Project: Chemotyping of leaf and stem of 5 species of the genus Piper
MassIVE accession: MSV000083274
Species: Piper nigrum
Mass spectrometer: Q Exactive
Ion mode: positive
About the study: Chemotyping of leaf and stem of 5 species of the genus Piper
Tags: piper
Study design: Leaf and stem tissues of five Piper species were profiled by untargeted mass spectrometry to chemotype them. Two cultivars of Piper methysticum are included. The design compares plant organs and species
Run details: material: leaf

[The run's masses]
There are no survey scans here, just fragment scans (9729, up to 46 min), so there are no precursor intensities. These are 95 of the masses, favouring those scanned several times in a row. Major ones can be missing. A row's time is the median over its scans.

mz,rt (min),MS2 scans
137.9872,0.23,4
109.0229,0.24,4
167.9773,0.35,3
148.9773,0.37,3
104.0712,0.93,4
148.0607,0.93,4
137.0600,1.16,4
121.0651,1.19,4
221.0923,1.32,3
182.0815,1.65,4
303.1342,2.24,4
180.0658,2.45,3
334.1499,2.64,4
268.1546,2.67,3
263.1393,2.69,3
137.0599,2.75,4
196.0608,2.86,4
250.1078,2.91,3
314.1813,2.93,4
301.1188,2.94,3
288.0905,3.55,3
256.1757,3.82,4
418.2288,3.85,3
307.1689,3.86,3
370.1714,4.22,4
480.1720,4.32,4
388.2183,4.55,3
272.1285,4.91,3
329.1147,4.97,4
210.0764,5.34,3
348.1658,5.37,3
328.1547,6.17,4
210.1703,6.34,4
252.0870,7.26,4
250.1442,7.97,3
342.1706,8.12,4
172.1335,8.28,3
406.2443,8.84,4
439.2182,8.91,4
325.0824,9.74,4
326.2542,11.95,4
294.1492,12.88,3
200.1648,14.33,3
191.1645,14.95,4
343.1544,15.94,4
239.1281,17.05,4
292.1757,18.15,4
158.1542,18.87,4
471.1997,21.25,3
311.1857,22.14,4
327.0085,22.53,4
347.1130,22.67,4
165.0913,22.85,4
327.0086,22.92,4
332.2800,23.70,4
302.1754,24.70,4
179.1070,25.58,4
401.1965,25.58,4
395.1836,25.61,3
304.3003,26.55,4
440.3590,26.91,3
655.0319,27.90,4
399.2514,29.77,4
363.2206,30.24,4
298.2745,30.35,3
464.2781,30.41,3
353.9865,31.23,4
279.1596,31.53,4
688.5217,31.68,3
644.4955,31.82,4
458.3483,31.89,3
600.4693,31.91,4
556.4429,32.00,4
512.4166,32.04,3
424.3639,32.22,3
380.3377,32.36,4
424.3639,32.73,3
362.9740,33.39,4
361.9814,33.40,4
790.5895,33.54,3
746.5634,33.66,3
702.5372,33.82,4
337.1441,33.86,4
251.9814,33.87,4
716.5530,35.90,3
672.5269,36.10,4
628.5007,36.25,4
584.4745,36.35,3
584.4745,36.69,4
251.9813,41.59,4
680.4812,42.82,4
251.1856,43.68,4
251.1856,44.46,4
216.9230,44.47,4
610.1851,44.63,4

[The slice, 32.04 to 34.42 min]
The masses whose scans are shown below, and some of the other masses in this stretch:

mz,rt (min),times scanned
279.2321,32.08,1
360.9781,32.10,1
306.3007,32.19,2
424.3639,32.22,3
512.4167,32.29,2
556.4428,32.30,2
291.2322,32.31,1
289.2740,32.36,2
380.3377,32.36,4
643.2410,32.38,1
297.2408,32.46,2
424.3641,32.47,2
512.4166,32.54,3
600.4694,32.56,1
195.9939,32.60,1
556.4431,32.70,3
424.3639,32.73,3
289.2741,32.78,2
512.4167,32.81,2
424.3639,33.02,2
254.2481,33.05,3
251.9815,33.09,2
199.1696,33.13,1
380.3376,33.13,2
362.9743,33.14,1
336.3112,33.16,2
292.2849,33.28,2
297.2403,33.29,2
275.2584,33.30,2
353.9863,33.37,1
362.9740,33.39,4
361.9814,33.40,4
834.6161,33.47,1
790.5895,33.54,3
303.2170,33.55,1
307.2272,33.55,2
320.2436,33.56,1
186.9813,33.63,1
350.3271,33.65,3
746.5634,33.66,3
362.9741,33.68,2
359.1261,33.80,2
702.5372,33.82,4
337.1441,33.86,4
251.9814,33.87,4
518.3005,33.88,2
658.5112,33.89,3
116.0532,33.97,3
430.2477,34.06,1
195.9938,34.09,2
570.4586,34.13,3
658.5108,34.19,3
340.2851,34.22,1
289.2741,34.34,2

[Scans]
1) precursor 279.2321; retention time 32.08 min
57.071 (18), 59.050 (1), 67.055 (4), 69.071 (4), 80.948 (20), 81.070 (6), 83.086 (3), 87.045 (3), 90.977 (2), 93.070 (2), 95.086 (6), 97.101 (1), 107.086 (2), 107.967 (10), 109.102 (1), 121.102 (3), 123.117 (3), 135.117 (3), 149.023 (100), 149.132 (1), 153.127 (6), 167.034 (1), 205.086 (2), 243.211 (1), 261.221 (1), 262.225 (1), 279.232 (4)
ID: Composition C18H31O2+; not identified further. Some main peaks are unassigned, so the spectrum may be mixed.

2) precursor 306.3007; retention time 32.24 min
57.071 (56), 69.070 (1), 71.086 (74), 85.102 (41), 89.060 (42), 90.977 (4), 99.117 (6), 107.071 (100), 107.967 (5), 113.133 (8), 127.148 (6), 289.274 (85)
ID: Likely formula C17H36O3 ([M+NH4]+, ion C17H40NO3+). Confidence 0.97. Likely class: Organooxygen compounds.
Peak assignments:
- 57.071 C4H9+
- 71.086 C5H11+
- 85.102 C6H13+
- 99.117 C7H15+
- 107.071 C4H11O3+
- 113.133 C8H17+
- 127.148 C9H19+
- 289.274 C17H37O3+
Possible structures for C17H36O3 [M+NH4]+ (probability):
- 2-(2-tridecoxyethoxy)ethanol, CCCCCCCCCCCCCOCCOCCO 0.16
- something else 0.84

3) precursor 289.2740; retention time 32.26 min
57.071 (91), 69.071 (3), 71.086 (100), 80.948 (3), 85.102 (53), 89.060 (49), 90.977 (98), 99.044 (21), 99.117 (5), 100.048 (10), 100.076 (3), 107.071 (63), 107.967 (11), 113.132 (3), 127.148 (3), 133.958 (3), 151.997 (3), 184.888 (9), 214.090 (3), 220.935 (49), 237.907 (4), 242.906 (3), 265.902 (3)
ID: Likely formula C17H36O3 ([M+H]+, ion C17H37O3+). Confidence 0.96. Likely class: Organooxygen compounds.
Peak assignments:
- 57.071 C4H9+
- 71.086 C5H11+
- 85.102 C6H13+
- 99.117 C7H15+
- 107.071 C4H11O3+

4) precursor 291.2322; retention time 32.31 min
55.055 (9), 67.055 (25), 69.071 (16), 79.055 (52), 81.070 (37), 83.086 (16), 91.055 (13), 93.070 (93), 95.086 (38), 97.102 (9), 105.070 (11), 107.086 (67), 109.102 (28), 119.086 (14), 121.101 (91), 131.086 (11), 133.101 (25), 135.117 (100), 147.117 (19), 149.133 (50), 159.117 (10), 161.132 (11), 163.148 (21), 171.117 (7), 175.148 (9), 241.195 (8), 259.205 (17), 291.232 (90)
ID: Composition C19H31O2+; not identified further. Confidence 1.00. Likely class: Fatty Acyls.
Peak assignments:
- 55.055 C4H7+
- 67.055 C5H7+
- 69.071 C5H9+
- 79.055 C6H7+
- 81.070 C6H9+
- 83.086 C6H11+
- 91.055 C7H7+
- 93.070 C7H9+
- 95.086 C7H11+
- 97.102 C7H13+
- 105.070 C8H9+
- 107.086 C8H11+
- 109.102 C8H13+
- 119.086 C9H11+
- 121.101 C9H13+
- 131.086 C10H11+
- 133.101 C10H13+
- 135.117 C10H15+
- 147.117 C11H15+
- 149.133 C11H17+
- 159.117 C12H15+
- 161.132 C12H17+
- 163.148 C12H19+
- 175.148 C13H19+
- 241.195 C18H25+
- 259.205 C18H27O+
- 291.232 C19H31O2+ (precursor)

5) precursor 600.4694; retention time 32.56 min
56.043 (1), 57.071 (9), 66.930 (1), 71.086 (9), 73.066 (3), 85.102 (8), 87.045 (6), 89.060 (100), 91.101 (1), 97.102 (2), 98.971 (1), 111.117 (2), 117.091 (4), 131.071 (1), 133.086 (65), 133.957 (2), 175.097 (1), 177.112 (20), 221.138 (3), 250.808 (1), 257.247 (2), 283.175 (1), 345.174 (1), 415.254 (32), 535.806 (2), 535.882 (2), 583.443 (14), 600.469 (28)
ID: Level 2: Polidocanol | C30H62O10 | [M+NH4]+ | CCCCCCCCCCCCOCCOCCOCCOCCOCCOCCOCCOCCOCCO Chain, branch and double-bond positions are not determined. Class: Organic oxygen compounds > Organooxygen compounds.
Peak assignments:
- 57.071 C4H9+
- 71.086 C5H11+
- 73.066 C4H9O+
- 85.102 C6H13+
- 89.060 C4H9O2+
- 117.091 C6H13O2+
- 133.086 C6H13O3+
- 177.112 C8H17O4+
- 257.247 C16H33O2+
- 583.443 C30H63O10+
- 600.469 C30H66NO10+ (precursor)

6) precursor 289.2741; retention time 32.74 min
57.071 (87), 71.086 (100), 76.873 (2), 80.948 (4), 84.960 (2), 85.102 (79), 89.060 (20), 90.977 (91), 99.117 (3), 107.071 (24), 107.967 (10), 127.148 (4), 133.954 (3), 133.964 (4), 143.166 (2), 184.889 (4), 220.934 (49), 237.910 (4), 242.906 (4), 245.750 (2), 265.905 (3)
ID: Likely formula C17H36O3 ([M+H]+, ion C17H37O3+). Confidence 0.96. Likely class: Organooxygen compounds.
Peak assignments:
- 57.071 C4H9+
- 71.086 C5H11+
- 85.102 C6H13+
- 107.071 C4H11O3+

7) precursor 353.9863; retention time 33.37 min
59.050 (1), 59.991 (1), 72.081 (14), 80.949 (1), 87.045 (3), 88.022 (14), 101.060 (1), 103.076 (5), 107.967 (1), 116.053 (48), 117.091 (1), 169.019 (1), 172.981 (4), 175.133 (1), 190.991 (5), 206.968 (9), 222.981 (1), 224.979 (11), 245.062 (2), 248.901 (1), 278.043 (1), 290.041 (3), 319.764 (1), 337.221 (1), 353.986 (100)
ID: Low-mass fragments fit 103.076 C5H11O2+, 87.045 C4H7O2+.

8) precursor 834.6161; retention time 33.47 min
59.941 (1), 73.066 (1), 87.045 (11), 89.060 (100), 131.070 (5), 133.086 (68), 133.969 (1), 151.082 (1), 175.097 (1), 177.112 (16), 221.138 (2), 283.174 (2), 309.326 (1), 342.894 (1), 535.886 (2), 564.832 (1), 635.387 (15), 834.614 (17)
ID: Low-mass fragments fit 133.086 C6H13O3+, 89.060 C4H9O2+, 87.045 C4H7O2+. Commonly read as 133.086 (polyethylene glycol unit), 89.060 (polyethylene glycol unit), though other structures fit.

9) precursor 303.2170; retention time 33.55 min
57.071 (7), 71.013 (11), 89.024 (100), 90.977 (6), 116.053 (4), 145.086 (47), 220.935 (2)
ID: [M+H]+ of C16H30O5; best candidate, uncertain: dibutyl 2-butoxybutanedioate, CCCCOC(=O)CC(OCCCC)C(=O)OCCCC. Confidence 0.60.
Peak assignments:
- 57.071 C4H9+
- 71.013 C3H3O2+
- 89.024 C3H5O3+
- 145.086 C7H13O3+
Possible structures for C16H30O5 [M+H]+ (probability):
- dibutyl 2-butoxybutanedioate, CCCCOC(=O)CC(OCCCC)C(=O)OCCCC 0.60
- bis(2-methylpropyl) 2-(2-methylpropoxy)butanedioate, CC(C)COC(=O)CC(OCC(C)C)C(=O)OCC(C)C 0.09
- something else 0.31

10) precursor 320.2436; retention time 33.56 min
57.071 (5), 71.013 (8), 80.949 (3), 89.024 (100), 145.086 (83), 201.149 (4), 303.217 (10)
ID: Comes out with scan 9, and the two masses fit one molecule, C16H30O5, as [M+H]+ there and [M+NH4]+ here. That would make the ion C16H34NO5+.
Peak assignments:
- 57.071 C4H9+
- 71.013 C3H3O2+
- 89.024 C3H5O3+
- 145.086 C7H13O3+
- 201.149 C11H21O3+
- 303.217 C16H31O5+

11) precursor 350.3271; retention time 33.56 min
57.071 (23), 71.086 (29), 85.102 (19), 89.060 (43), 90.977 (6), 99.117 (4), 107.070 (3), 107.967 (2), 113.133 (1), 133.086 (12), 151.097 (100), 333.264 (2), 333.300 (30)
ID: [M+NH4]+ of C19H40O4; a weak lead is 2-[2-(2-tridecoxyethoxy)ethoxy]ethanol, CCCCCCCCCCCCCOCCOCCOCCO or something close to it. Confidence 0.52. Likely class: Organooxygen compounds.
Peak assignments:
- 57.071 C4H9+
- 71.086 C5H11+
- 85.102 C6H13+
- 151.097 C6H15O4+
- 333.300 C19H41O4+
Possible structures for C19H40O4 [M+NH4]+ (probability):
- 2-[2-(2-tridecoxyethoxy)ethoxy]ethanol, CCCCCCCCCCCCCOCCOCCOCCO 0.38
- 2-[2-[2-(11-methyldodecoxy)ethoxy]ethoxy]ethanol, CC(C)CCCCCCCCCCOCCOCCOCCO 0.07
- something else 0.55

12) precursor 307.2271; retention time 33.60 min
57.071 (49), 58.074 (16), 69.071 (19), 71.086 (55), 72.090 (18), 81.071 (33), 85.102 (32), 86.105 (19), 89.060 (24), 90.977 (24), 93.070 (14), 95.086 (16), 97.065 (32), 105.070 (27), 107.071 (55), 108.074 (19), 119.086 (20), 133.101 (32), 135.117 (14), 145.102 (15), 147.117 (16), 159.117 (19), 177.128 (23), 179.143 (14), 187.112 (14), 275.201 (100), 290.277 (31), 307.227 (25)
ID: Composition C19H31O3+; not identified further. Confidence 0.99.
Peak assignments:
- 57.071 C4H9+
- 69.071 C5H9+
- 71.086 C5H11+
- 81.071 C6H9+
- 85.102 C6H13+
- 93.070 C7H9+
- 95.086 C7H11+
- 97.065 C6H9O+
- 105.070 C8H9+
- 107.071 C4H11O3+
- 119.086 C9H11+
- 133.101 C10H13+
- 135.117 C10H15+
- 145.102 C11H13+
- 147.117 C11H15+
- 159.117 C12H15+
- 177.128 C12H17O+
- 179.143 C12H19O+
- 275.201 C18H27O2+
- 307.227 C19H31O3+ (precursor)

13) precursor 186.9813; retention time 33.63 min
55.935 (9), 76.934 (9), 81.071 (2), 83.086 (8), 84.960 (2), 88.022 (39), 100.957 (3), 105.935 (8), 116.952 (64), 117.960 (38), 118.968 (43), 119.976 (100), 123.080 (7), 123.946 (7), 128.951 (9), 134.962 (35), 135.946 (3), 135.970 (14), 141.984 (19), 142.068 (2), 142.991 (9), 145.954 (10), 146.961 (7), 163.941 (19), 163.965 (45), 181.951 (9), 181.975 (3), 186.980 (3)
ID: Reads as inorganic or metal-containing ion. Confidence 0.80.

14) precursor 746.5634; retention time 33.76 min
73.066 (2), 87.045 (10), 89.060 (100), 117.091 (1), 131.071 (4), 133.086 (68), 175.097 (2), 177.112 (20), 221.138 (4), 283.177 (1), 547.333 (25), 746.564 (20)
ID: Ion formula probably C37H80NO13+. Confidence 0.66. Likely class: Organooxygen compounds.
Peak assignments:
- 87.045 C4H7O2+
- 89.060 C4H9O2+
- 133.086 C6H13O3+
- 177.112 C8H17O4+
- 547.333 C24H51O13+
- 746.564 C37H80NO13+ (precursor)
Possible structures for C37H76O13 [M+NH4]+ (probability):
- CCCCCCCCCCCCCOCCOCCOCCOCCOCCOCCOCCOCCOCCOCCOCCOCCO 0.16
- CCCCCCCCCCCC(C)OCCOCCOCCOCCOCCOCCOCCOCCOCCOCCOCCOCCO (in silico) 0.06
- something else 0.78

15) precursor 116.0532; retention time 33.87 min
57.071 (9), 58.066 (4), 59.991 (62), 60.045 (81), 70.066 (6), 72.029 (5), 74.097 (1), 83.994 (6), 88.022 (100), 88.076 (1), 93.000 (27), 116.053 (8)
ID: Composition C5H10NS+; not identified further. Possibly formed in the source. Confidence 0.97.
Peak assignments:
- 57.071 C4H9+
- 58.066 C3H8N+
- 59.991 CH2NS+
- 70.066 C4H8N+
- 88.022 C3H6NS+
- 116.053 C5H10NS+ (precursor)

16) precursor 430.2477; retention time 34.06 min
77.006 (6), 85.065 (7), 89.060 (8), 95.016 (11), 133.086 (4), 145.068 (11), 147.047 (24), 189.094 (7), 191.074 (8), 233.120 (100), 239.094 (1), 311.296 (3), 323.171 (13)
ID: Formula candidates: C18H40NO8S+, score 0.17. Low-mass fragments fit 89.060 C4H9O2+, 85.065 C5H9O+.

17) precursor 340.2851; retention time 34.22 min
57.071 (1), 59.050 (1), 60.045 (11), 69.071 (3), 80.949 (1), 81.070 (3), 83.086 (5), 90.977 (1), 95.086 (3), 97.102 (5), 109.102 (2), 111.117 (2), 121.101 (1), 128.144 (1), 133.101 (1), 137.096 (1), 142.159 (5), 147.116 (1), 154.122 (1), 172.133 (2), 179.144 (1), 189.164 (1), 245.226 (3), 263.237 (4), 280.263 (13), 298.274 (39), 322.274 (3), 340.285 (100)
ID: Composition C20H38NO3+; not identified further. Confidence 0.99.
Peak assignments:
- 60.045 C2H6NO+
- 69.071 C5H9+
- 81.070 C6H9+
- 83.086 C6H11+
- 95.086 C7H11+
- 97.102 C7H13+
- 109.102 C8H13+
- 111.117 C8H15+
- 142.159 C9H20N+
- 172.133 C9H18NO2+
- 245.226 C18H29+
- 263.237 C18H31O+
- 280.263 C18H34NO+
- 298.274 C18H36NO2+
- 340.285 C20H38NO3+ (precursor)

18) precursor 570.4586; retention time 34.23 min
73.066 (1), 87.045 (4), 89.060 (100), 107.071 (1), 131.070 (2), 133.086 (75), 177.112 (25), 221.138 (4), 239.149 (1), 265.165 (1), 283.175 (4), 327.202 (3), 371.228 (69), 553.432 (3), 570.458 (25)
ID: Likely formula C29H60O9 ([M+NH4]+, ion C29H64NO9+). Confidence 0.96. Likely class: Organooxygen compounds.
Peak assignments:
- 89.060 C4H9O2+
- 133.086 C6H13O3+
- 177.112 C8H17O4+
- 371.228 C16H35O9+
- 570.458 C29H64NO9+ (precursor)
Possible structures for C29H60O9 [M+NH4]+ (probability):
- CCCCCCCCCCCC(C)OCCOCCOCCOCCOCCOCCOCCOCCO 0.26
- CCCCCCCCCCCCCOCCOCCOCCOCCOCCOCCOCCOCCO 0.14
- CCCCCCCCCCC(CC)OCCOCCOCCOCCOCCOCCOCCOCCO (in silico) 0.04
- CCCCCCC(CCCCCC)OCCOCCOCCOCCOCCOCCOCCOCCO (in silico) 0.03
- something else 0.53

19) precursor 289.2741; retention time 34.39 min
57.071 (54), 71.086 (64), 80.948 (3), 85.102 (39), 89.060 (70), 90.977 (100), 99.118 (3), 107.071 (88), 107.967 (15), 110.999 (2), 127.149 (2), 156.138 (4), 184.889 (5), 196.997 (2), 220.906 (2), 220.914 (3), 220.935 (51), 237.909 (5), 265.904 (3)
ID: Likely formula C17H36O3 ([M+H]+, ion C17H37O3+). Confidence 0.96. Likely class: Organooxygen compounds.
Peak assignments:
- 57.071 C4H9+
- 71.086 C5H11+
- 85.102 C6H13+
- 107.071 C4H11O3+

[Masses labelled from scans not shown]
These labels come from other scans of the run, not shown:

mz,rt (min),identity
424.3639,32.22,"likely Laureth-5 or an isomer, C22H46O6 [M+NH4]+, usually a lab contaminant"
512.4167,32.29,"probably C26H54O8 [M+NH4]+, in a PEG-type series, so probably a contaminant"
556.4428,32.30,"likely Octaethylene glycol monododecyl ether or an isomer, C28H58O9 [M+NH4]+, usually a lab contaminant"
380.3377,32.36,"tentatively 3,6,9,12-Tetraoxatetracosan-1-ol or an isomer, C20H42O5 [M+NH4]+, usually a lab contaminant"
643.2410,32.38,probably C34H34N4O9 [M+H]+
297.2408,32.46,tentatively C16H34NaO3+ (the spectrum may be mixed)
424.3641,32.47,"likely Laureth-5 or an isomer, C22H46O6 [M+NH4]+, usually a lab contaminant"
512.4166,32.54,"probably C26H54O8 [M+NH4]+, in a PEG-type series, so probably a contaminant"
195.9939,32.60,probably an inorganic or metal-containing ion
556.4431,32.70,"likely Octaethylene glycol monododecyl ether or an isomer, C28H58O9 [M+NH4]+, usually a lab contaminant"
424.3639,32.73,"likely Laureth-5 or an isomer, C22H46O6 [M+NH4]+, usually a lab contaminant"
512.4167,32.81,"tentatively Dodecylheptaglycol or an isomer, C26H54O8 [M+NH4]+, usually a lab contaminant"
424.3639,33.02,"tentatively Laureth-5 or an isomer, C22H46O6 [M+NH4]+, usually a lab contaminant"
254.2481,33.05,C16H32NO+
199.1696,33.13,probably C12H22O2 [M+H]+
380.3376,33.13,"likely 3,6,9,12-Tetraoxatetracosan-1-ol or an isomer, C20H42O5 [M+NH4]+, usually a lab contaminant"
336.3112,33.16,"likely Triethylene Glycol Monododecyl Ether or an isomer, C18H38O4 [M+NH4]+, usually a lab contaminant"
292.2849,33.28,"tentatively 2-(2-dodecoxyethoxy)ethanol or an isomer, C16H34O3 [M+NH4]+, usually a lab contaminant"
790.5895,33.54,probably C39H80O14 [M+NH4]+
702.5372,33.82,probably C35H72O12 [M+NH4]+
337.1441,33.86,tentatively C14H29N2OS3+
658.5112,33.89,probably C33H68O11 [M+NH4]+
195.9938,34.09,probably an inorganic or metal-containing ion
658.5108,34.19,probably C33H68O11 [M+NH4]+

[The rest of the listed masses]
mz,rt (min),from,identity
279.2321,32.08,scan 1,probably C18H31O2+ (the spectrum may be mixed)
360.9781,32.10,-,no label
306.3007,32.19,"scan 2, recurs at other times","probably C17H36O3 [M+NH4]+ (perhaps background, or a peak's tail)"
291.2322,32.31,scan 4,C19H31O2+
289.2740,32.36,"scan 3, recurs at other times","probably C17H36O3 [M+H]+ (perhaps background, or a peak's tail)"
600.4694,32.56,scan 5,"putatively Polidocanol or an isomer, C30H62O10 [M+NH4]+, usually a lab contaminant"
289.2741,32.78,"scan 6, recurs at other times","probably C17H36O3 [M+H]+ (perhaps background, or a peak's tail)"
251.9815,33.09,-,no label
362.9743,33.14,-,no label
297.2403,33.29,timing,"probably [M+Na]+ of the molecule that gives 292.2849 (tentatively 2-(2-dodecoxyethoxy)ethanol or an isomer), usually a lab contaminant"
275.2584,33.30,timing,"probably [M+H]+ of the molecule that gives 292.2849 (tentatively 2-(2-dodecoxyethoxy)ethanol or an isomer), usually a lab contaminant"
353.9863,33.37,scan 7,no label
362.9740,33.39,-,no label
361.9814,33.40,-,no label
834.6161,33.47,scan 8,no label
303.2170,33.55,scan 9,"tentatively dibutyl 2-butoxybutanedioate, C16H30O5 [M+H]+, usually a lab contaminant"
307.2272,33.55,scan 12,C19H31O3+
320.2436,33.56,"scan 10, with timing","probably [M+NH4]+ of the molecule that gives 303.2170 (tentatively dibutyl 2-butoxybutanedioate), usually a lab contaminant"
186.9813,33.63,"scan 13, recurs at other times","probably an inorganic or metal-containing ion (perhaps background, or a peak's tail)"
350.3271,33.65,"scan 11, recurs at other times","tentatively 2-[2-(2-tridecoxyethoxy)ethoxy]ethanol or an isomer, C19H40O4 [M+NH4]+, usually a lab contaminant (perhaps background, or a peak's tail)"
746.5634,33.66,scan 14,tentatively C37H80NO13+
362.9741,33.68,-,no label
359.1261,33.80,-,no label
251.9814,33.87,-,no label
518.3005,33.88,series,"probably an ethoxylated polymer, one of a series with steps of C2H4O"
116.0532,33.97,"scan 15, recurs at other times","C5H10NS+ (perhaps background, or a peak's tail)"
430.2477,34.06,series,"probably an ethoxylated polymer, one of a series with steps of C2H4O"
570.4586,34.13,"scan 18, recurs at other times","probably C29H60O9 [M+NH4]+ (perhaps background, or a peak's tail)"
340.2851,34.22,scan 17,C20H38NO3+
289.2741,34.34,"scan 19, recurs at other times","probably C17H36O3 [M+H]+ (perhaps background, or a peak's tail)"

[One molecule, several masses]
- At 33.28 min, 3 masses probably come from one molecule, tentatively 2-(2-dodecoxyethoxy)ethanol or an isomer (C16H34O3), usually a lab contaminant: 292.2849 [M+NH4]+, 275.2584 [M+H]+ and 297.2403 [M+Na]+.
- At 33.55 min, 2 masses probably come from one molecule, tentatively dibutyl 2-butoxybutanedioate (C16H30O5), usually a lab contaminant: 303.2170 [M+H]+ and 320.2436 [M+NH4]+.